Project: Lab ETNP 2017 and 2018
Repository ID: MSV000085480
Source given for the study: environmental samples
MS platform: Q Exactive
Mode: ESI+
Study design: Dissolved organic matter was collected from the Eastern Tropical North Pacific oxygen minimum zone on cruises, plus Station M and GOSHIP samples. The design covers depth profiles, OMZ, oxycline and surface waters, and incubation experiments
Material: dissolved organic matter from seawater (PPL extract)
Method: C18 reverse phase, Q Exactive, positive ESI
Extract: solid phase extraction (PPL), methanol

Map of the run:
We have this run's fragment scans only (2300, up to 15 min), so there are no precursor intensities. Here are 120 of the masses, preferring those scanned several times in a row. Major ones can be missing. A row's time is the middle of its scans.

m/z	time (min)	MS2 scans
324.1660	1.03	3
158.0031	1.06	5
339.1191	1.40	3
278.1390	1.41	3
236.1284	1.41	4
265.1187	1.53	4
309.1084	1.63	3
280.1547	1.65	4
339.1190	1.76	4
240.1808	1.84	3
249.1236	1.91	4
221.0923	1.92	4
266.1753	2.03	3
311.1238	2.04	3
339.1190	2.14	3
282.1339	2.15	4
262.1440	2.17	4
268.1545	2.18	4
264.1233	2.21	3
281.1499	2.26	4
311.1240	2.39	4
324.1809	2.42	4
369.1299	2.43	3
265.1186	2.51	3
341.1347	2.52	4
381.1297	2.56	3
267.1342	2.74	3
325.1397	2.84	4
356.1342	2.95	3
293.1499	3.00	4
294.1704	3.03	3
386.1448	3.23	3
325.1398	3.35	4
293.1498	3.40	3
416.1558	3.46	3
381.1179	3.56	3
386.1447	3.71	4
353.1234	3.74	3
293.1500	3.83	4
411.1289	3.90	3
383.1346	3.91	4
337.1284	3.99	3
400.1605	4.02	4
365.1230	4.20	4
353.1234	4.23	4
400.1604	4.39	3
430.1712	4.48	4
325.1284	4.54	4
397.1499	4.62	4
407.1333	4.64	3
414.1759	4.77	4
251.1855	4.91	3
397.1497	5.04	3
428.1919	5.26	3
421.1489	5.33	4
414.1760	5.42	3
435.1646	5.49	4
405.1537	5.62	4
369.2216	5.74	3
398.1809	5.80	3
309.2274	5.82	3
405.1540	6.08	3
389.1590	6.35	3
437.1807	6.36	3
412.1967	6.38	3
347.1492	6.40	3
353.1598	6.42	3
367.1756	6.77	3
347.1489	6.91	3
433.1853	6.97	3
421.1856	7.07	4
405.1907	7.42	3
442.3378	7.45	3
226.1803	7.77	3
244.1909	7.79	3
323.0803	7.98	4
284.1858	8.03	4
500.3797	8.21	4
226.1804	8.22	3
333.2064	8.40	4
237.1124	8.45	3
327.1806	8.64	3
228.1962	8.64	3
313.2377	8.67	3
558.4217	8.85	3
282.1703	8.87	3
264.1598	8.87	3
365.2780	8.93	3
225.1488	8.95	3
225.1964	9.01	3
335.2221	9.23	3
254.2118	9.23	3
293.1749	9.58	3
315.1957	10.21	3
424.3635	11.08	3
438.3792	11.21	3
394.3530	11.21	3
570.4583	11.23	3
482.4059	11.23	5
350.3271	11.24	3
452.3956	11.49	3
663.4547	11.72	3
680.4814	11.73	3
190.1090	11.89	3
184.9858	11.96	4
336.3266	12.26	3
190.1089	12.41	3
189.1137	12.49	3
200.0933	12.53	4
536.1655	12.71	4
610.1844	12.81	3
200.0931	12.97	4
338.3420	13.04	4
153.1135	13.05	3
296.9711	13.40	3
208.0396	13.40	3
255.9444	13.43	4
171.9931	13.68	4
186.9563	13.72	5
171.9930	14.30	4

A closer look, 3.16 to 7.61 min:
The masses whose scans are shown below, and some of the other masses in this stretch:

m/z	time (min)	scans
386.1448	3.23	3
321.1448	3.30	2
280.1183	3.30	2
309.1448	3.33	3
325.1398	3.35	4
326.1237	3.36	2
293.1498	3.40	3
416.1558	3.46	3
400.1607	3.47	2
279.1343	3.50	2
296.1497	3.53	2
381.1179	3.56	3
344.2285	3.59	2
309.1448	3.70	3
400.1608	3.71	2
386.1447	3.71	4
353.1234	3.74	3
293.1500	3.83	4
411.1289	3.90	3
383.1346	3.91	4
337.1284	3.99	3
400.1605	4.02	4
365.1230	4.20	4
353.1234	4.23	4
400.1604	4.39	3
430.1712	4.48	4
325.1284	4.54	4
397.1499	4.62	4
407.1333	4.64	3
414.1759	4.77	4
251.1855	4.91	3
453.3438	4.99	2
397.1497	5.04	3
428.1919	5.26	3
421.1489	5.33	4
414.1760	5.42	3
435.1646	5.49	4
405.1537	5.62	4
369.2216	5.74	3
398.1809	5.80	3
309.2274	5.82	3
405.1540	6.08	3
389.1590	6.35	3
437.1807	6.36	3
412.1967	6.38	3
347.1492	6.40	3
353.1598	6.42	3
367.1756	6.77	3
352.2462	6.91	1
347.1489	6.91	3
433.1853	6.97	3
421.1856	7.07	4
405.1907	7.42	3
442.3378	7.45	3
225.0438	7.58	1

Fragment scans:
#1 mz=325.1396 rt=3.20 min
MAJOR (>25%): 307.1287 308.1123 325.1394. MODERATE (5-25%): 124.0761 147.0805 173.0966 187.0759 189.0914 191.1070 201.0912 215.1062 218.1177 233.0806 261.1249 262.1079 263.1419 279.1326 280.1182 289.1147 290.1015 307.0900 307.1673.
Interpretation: Ion formula C15H21N2O6+; adduct and structure open. (p = 1.00).
Peak assignments:
  325.1394: C15H21N2O6+ (precursor)
  308.1123: C15H18NO6+ loss of NH3
  307.1287: C15H19N2O5+ loss of H2O
  280.1182: C14H18NO5+ loss of CH3NO
  262.1079: C14H16NO4+ loss of CH5NO2
  233.0806: C13H13O4+ loss of C2H8N2O2
  218.1177: C13H16NO2+
  215.1062: C14H15O2+
  201.0912: C13H13O2+
  191.1070: C12H15O2+
  189.0914: C12H13O2+
  187.0759: C12H11O2+
  173.0966: C12H13O+
  147.0805: C10H11O+
  124.0761: C7H10NO+

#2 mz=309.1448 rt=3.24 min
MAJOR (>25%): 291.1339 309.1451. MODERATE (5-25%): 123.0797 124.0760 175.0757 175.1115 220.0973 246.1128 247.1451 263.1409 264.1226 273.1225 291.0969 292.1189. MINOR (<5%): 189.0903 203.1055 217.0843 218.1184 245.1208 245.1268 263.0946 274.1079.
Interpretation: Ion formula C15H21N2O5+; adduct and structure open. (p = 0.99).
Peak assignments:
  309.1451: C15H21N2O5+ (precursor)
  292.1189: C15H18NO5+ loss of NH3
  291.1339: C15H19N2O4+ loss of H2O
  274.1079: C15H16NO4+ loss of H2O + NH3
  264.1226: C14H18NO4+ loss of CH3NO
  247.1451: C14H19N2O2+ loss of CH2O3
  246.1128: C14H16NO3+ loss of CH5NO2
  220.0973: C12H14NO3+ loss of C3H7NO2
  218.1184: C13H16NO2+ loss of C2H5NO3
  189.0903: C12H13O2+
  175.1115: C12H15O+
  175.0757: C11H11O2+
  124.0760: C7H10NO+
  123.0797: C8H11O+

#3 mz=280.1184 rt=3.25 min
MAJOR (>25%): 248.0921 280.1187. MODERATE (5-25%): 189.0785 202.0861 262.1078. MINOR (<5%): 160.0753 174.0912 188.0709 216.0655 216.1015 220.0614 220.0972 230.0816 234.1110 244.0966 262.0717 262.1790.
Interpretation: Best ion formula, uncertain: C14H18NO5+. (p = 0.80).
Peak assignments:
  280.1187: C14H18NO5+ (precursor)
  262.1078: C14H16NO4+ loss of H2O
  248.0921: C13H14NO4+ loss of CH4O
  216.1015: C13H14NO2+ loss of CH2O2 + H2O
  202.0861: C12H12NO2+ loss of C2H6O3
  174.0912: C11H12NO+

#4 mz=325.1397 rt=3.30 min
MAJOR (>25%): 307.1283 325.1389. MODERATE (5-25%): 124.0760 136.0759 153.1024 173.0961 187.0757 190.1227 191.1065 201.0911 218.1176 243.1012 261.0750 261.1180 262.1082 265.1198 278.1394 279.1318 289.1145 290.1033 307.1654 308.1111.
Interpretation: Ion formula C15H21N2O6+; adduct and structure open. (p = 0.99).
Peak assignments:
  325.1389: C15H21N2O6+ (precursor)
  307.1283: C15H19N2O5+ loss of H2O
  290.1033: C15H16NO5+ loss of H2O + NH3
  262.1082: C14H16NO4+ loss of CH5NO2
  218.1176: C13H16NO2+
  201.0911: C13H13O2+
  191.1065: C12H15O2+
  190.1227: C12H16NO+
  187.0757: C12H11O2+
  173.0961: C12H13O+
  153.1024: C8H13N2O+
  136.0759: C8H10NO+
  124.0760: C7H10NO+

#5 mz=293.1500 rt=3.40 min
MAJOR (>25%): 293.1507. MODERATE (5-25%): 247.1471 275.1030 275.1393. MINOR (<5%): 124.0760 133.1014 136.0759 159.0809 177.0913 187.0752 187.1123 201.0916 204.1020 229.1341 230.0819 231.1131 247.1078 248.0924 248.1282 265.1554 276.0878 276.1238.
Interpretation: Ion formula C15H21N2O4+; adduct and structure open. (p = 1.00).
Peak assignments:
  293.1507: C15H21N2O4+ (precursor)
  276.1238: C15H18NO4+ loss of NH3
  275.1393: C15H19N2O3+ loss of H2O
  265.1554: C14H21N2O3+ loss of CO
  248.1282: C14H18NO3+ loss of CH3NO
  248.0924: C13H14NO4+ loss of C2H7N
  247.1078: C13H15N2O3+ loss of C2H6O
  231.1131: C13H15N2O2+ loss of C2H6O2
  230.0819: C13H12NO3+
  229.1341: C14H17N2O+ loss of CH2O2 + H2O
  204.1020: C12H14NO2+ loss of C3H7NO2
  201.0916: C13H13O2+ loss of C2H8N2O2
  187.1123: C13H15O+
  187.0752: C12H11O2+
  177.0913: C11H13O2+
  159.0809: C11H11O+
  136.0759: C8H10NO+
  133.1014: C10H13+
  124.0760: C7H10NO+

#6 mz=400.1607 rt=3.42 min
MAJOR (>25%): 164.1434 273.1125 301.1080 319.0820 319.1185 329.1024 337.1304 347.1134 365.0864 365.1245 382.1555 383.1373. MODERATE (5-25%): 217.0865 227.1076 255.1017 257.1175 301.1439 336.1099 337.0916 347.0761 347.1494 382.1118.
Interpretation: Ion formula C18H26NO9+; adduct and structure open. (p = 1.00).
Peak assignments:
  365.1245: C18H21O8+ loss of H2O + NH3
  347.1134: C18H19O7+ loss of 2 H2O + NH3
  337.0916: C16H17O8+
  329.1024: C18H17O6+
  319.1185: C17H19O6+
  319.0820: C16H15O7+
  301.1080: C17H17O5+
  273.1125: C16H17O4+
  257.1175: C16H17O3+
  255.1017: C16H15O3+
  227.1076: C15H15O2+
  217.0865: C13H13O3+
  164.1434: C11H18N+

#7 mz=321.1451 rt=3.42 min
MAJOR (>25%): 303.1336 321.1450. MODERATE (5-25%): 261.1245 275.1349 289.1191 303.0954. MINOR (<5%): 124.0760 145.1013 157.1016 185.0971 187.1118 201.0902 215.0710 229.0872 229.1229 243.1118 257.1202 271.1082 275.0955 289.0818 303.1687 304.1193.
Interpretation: Ion formula C16H21N2O5+; adduct and structure open. (p = 1.00).
Peak assignments:
  321.1450: C16H21N2O5+ (precursor)
  304.1193: C16H18NO5+ loss of NH3
  303.1336: C16H19N2O4+ loss of H2O
  289.1191: C15H17N2O4+ loss of CH4O
  271.1082: C15H15N2O3+
  261.1245: C14H17N2O3+ loss of C2H4O2
  229.1229: C15H17O2+ loss of CH4N2O3
  229.0872: C14H13O3+ loss of C2H8N2O2
  215.0710: C13H11O3+
  187.1118: C13H15O+
  185.0971: C13H13O+
  157.1016: C12H13+
  145.1013: C11H13+
  124.0760: C7H10NO+

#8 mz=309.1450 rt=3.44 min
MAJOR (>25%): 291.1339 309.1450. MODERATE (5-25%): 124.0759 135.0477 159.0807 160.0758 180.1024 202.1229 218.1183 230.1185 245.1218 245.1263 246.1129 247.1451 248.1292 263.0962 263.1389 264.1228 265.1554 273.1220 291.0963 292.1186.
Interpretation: Ion formula C15H21N2O5+; adduct and structure open. (p = 1.00).
Peak assignments:
  309.1450: C15H21N2O5+ (precursor)
  292.1186: C15H18NO5+ loss of NH3
  291.1339: C15H19N2O4+ loss of H2O
  265.1554: C14H21N2O3+ loss of CO2
  264.1228: C14H18NO4+ loss of CH3NO
  263.1389: C14H19N2O3+ loss of CH2O2
  248.1292: C14H18NO3+ loss of CH3NO2
  247.1451: C14H19N2O2+ loss of CH2O3
  246.1129: C14H16NO3+ loss of CH5NO2
  230.1185: C14H16NO2+ loss of CH5NO3
  218.1183: C13H16NO2+ loss of C2H5NO3
  202.1229: C13H16NO+
  180.1024: C10H14NO2+
  160.0758: C10H10NO+
  159.0807: C11H11O+
  124.0759: C7H10NO+

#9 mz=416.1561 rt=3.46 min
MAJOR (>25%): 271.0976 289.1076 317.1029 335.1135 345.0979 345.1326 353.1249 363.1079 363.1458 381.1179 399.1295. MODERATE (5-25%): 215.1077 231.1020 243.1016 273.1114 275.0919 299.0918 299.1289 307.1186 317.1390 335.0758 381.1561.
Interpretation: Ion C18H26NO10+, likely [M+NH4]+ of C18H22O10; structure open. (p = 0.98).
Peak assignments:
  399.1295: C18H23O10+ loss of NH3
  381.1179: C18H21O9+ loss of H2O + NH3
  363.1079: C18H19O8+ loss of 2 H2O + NH3
  345.0979: C18H17O7+
  335.1135: C17H19O7+
  335.0758: C16H15O8+
  317.1029: C17H17O6+
  307.1186: C16H19O6+
  299.0918: C17H15O5+
  289.1076: C16H17O5+
  275.0919: C15H15O5+
  271.0976: C16H15O4+
  243.1016: C15H15O3+
  231.1020: C14H15O3+
  215.1077: C14H15O2+

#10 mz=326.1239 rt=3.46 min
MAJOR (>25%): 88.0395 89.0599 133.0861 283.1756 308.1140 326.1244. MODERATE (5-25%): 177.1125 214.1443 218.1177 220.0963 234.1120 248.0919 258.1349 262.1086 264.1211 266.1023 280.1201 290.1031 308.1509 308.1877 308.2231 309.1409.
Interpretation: Ion C15H20NO7+, likely [M+H]+ of C15H19NO7; structure open. (p = 0.90).
Peak assignments:
  326.1244: C15H20NO7+ (precursor)
  308.1140: C15H18NO6+ loss of H2O
  290.1031: C15H16NO5+ loss of 2 H2O
  266.1023: C13H16NO5+ loss of C2H4O2
  262.1086: C14H16NO4+ loss of CH2O2 + H2O
  248.0919: C13H14NO4+ loss of C2H6O3
  234.1120: C13H16NO3+ loss of C2H4O4
  220.0963: C12H14NO3+
  218.1177: C13H16NO2+
  133.0861: C6H13O3+
  89.0599: C4H9O2+
  88.0395: C3H6NO2+

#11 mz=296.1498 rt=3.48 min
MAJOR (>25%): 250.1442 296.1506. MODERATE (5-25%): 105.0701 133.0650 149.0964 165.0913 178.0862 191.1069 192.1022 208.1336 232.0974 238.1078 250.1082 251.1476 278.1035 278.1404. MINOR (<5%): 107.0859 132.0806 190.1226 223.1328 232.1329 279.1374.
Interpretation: Ion C15H22NO5+, likely [M+H]+ of C15H21NO5; structure open. (p = 0.89).
Peak assignments:
  296.1506: C15H22NO5+ (precursor)
  250.1442: C14H20NO3+ loss of CH2O2
  250.1082: C13H16NO4+ loss of C2H6O
  238.1078: C12H16NO4+ loss of C3H6O
  232.1329: C14H18NO2+ loss of CH2O2 + H2O
  232.0974: C13H14NO3+
  223.1328: C13H19O3+ loss of C2H3NO2
  208.1336: C12H18NO2+ loss of C3H4O3
  192.1022: C11H14NO2+
  191.1069: C12H15O2+
  190.1226: C12H16NO+
  178.0862: C10H12NO2+
  165.0913: C10H13O2+
  149.0964: C10H13O+
  133.0650: C9H9O+
  132.0806: C9H10N+
  107.0859: C8H11+
  105.0701: C8H9+

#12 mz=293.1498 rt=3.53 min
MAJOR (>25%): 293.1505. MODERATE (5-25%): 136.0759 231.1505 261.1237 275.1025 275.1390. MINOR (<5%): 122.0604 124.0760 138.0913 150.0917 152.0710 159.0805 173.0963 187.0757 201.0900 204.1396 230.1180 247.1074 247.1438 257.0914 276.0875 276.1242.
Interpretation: Ion formula C15H21N2O4+; adduct and structure open. (p = 0.97).
Peak assignments:
  293.1505: C15H21N2O4+ (precursor)
  276.1242: C15H18NO4+ loss of NH3
  275.1390: C15H19N2O3+ loss of H2O
  261.1237: C14H17N2O3+ loss of CH4O
  247.1438: C14H19N2O2+ loss of CH2O2
  247.1074: C13H15N2O3+ loss of C2H6O
  230.1180: C14H16NO2+ loss of CH5NO2
  187.0757: C12H11O2+
  173.0963: C12H13O+
  159.0805: C11H11O+
  152.0710: C8H10NO2+
  150.0917: C9H12NO+
  138.0913: C8H12NO+
  136.0759: C8H10NO+
  124.0760: C7H10NO+
  122.0604: C7H8NO+

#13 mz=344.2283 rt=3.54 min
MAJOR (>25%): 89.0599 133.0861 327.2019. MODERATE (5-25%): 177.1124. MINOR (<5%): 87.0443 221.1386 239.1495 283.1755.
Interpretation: heptaethylene glycol, OCCOCCOCCOCCOCCOCCOCCO; C14H30O8, [M+NH4]+. No standard was run. (p = 0.96). Class: Organooxygen compounds.
Peak assignments:
  327.2019: C14H31O8+ loss of NH3
  177.1124: C8H17O4+ from *CCOCCOCCOCCO
  133.0861: C6H13O3+ from *CCOCCOCCO
  89.0599: C4H9O2+ from *CCOCCO
Structure candidates for C14H30O8 [M+NH4]+, most likely first:
  heptaethylene glycol, OCCOCCOCCOCCOCCOCCOCCO, p=96%
  something else, p=4%

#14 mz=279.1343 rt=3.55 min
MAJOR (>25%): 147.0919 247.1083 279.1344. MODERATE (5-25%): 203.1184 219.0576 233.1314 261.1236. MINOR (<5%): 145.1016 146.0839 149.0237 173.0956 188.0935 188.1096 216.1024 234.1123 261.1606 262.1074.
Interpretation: Ion formula C14H19N2O4+; adduct and structure open. (p = 0.99).
Peak assignments:
  279.1344: C14H19N2O4+ (precursor)
  261.1236: C14H17N2O3+ loss of H2O
  247.1083: C13H15N2O3+ loss of CH4O
  203.1184: C12H15N2O+ loss of C2H4O3
  149.0237: C8H5O3+
  147.0919: C9H11N2+

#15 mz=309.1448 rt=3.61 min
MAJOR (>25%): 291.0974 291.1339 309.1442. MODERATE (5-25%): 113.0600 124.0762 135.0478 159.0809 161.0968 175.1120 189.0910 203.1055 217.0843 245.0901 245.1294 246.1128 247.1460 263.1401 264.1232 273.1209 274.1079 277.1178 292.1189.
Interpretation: Ion formula C15H21N2O5+; adduct and structure open. (p = 0.99).
Peak assignments:
  309.1442: C15H21N2O5+ (precursor)
  292.1189: C15H18NO5+ loss of NH3
  291.1339: C15H19N2O4+ loss of H2O
  277.1178: C14H17N2O4+ loss of CH4O
  274.1079: C15H16NO4+ loss of H2O + NH3
  264.1232: C14H18NO4+ loss of CH3NO
  263.1401: C14H19N2O3+ loss of CH2O2
  246.1128: C14H16NO3+ loss of CH5NO2
  245.1294: C14H17N2O2+ loss of CH2O2 + H2O
  189.0910: C12H13O2+
  175.1120: C12H15O+
  161.0968: C11H13O+
  159.0809: C11H11O+
  124.0762: C7H10NO+
  113.0600: C6H9O2+

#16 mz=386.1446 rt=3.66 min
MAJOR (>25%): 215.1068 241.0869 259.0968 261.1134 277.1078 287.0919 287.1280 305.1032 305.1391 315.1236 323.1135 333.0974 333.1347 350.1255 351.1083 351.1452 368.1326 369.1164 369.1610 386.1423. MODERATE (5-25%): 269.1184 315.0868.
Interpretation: Ion C17H24NO9+, likely [M+NH4]+ of C17H20O9; structure open. (p = 0.95).
Peak assignments:
  386.1423: C17H24NO9+ (precursor)
  351.1083: C17H19O8+ loss of H2O + NH3
  333.0974: C17H17O7+ loss of 2 H2O + NH3
  323.1135: C16H19O7+ loss of CH5NO2
  315.0868: C17H15O6+
  305.1032: C16H17O6+
  287.0919: C16H15O5+
  277.1078: C15H17O5+
  261.1134: C15H17O4+
  259.0968: C15H15O4+
  241.0869: C15H13O3+
  215.1068: C14H15O2+

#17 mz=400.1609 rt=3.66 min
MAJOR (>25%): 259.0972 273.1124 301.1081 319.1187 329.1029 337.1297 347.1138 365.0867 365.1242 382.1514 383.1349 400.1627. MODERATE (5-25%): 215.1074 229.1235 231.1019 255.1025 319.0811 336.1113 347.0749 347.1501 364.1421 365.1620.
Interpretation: Ion formula C18H26NO9+; adduct and structure open. (p = 1.00).
Peak assignments:
  400.1627: C18H26NO9+ (precursor)
  383.1349: C18H23O9+ loss of NH3
  382.1514: C18H24NO8+ loss of H2O
  365.1242: C18H21O8+ loss of H2O + NH3
  347.1138: C18H19O7+ loss of 2 H2O + NH3
  337.1297: C17H21O7+ loss of CH5NO2
  329.1029: C18H17O6+
  319.1187: C17H19O6+
  319.0811: C16H15O7+
  301.1081: C17H17O5+
  273.1124: C16H17O4+
  259.0972: C15H15O4+
  255.1025: C16H15O3+
  231.1019: C14H15O3+
  229.1235: C15H17O2+
  215.1074: C14H15O2+

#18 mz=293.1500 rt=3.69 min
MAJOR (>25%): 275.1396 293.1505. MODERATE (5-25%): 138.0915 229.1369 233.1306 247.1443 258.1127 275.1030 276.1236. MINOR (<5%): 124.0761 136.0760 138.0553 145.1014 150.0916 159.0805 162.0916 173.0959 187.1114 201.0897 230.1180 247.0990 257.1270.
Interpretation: Ion formula C15H21N2O4+; adduct and structure open. (p = 1.00).
Peak assignments:
  293.1505: C15H21N2O4+ (precursor)
  276.1236: C15H18NO4+ loss of NH3
  275.1396: C15H19N2O3+ loss of H2O
  258.1127: C15H16NO3+ loss of H2O + NH3
  247.1443: C14H19N2O2+ loss of CH2O2
  230.1180: C14H16NO2+ loss of CH5NO2
  187.1114: C13H15O+
  173.0959: C12H13O+
  162.0916: C10H12NO+
  159.0805: C11H11O+
  150.0916: C9H12NO+
  145.1014: C11H13+
  138.0915: C8H12NO+
  138.0553: C7H8NO2+
  136.0760: C8H10NO+
  124.0761: C7H10NO+

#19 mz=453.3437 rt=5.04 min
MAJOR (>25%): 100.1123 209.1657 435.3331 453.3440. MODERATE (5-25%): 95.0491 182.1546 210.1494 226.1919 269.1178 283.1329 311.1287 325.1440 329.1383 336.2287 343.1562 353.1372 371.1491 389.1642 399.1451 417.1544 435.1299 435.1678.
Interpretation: Best ion formula, uncertain: C24H45N4O4+. (p = 0.61).
Peak assignments:
  453.3440: C24H45N4O4+ (precursor)
  435.3331: C24H43N4O3+ loss of H2O
  336.2287: C18H30N3O3+
  226.1919: C12H24N3O+
  210.1494: C12H20NO2+
  209.1657: C12H21N2O+
  182.1546: C11H20NO+
  100.1123: C6H14N+
  95.0491: C6H7O+

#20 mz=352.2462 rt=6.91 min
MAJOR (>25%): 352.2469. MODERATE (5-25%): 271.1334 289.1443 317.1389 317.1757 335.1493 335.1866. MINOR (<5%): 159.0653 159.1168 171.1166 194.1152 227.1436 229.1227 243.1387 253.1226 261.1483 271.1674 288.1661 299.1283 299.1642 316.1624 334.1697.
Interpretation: By mass alone: 159.0653 C7H11O4+.

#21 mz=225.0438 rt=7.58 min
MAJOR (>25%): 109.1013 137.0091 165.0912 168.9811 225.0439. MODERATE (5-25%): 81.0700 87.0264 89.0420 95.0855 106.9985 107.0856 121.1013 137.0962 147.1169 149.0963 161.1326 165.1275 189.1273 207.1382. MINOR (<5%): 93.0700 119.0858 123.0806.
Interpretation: Precursor loses C4H8 to 168.9811. By mass alone: 93.0700 C7H9+, 81.0700 C6H9+.

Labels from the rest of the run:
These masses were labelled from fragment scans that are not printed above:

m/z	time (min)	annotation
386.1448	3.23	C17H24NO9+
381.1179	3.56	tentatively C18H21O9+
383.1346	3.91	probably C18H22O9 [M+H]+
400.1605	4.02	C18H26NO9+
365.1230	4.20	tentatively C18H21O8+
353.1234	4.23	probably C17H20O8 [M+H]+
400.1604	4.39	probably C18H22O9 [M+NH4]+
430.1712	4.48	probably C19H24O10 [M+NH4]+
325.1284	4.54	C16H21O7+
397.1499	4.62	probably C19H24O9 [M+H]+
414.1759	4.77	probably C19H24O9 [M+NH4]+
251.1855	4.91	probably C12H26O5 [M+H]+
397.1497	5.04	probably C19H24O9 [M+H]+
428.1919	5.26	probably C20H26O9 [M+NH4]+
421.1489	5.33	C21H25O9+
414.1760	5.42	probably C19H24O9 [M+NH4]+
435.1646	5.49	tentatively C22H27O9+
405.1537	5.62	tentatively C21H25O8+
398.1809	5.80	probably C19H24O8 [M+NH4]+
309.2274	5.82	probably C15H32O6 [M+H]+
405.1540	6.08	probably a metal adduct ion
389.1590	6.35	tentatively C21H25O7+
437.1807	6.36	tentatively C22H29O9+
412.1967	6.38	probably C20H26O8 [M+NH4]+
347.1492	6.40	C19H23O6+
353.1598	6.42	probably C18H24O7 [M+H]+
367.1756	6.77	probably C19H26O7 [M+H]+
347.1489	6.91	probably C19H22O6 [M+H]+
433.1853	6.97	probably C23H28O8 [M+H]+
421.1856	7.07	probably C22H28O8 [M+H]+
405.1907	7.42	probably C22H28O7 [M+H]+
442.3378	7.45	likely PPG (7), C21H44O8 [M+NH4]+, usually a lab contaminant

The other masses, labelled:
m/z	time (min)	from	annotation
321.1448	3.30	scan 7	C16H21N2O5+
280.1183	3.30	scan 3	tentatively C14H18NO5+
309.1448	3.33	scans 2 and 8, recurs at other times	C15H21N2O5+ (perhaps background, or a peak's tail)
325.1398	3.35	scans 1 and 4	C15H21N2O6+
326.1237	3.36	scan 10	probably C15H19NO7 [M+H]+
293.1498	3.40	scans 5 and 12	C15H21N2O4+
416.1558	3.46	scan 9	probably C18H22O10 [M+NH4]+
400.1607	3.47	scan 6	C18H26NO9+
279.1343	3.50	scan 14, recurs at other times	C14H19N2O4+ (perhaps background, or a peak's tail)
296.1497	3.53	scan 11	probably C15H21NO5 [M+H]+
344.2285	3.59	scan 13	heptaethylene glycol, C14H30O8 [M+NH4]+, usually a lab contaminant
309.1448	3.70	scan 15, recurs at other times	C15H21N2O5+ (perhaps background, or a peak's tail)
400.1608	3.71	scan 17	C18H26NO9+
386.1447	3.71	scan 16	probably C17H20O9 [M+NH4]+
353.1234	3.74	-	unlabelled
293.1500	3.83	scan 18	C15H21N2O4+
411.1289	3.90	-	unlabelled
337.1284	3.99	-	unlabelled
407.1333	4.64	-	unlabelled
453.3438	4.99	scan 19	tentatively C24H45N4O4+
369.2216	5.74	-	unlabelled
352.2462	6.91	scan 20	unlabelled
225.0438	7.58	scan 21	unlabelled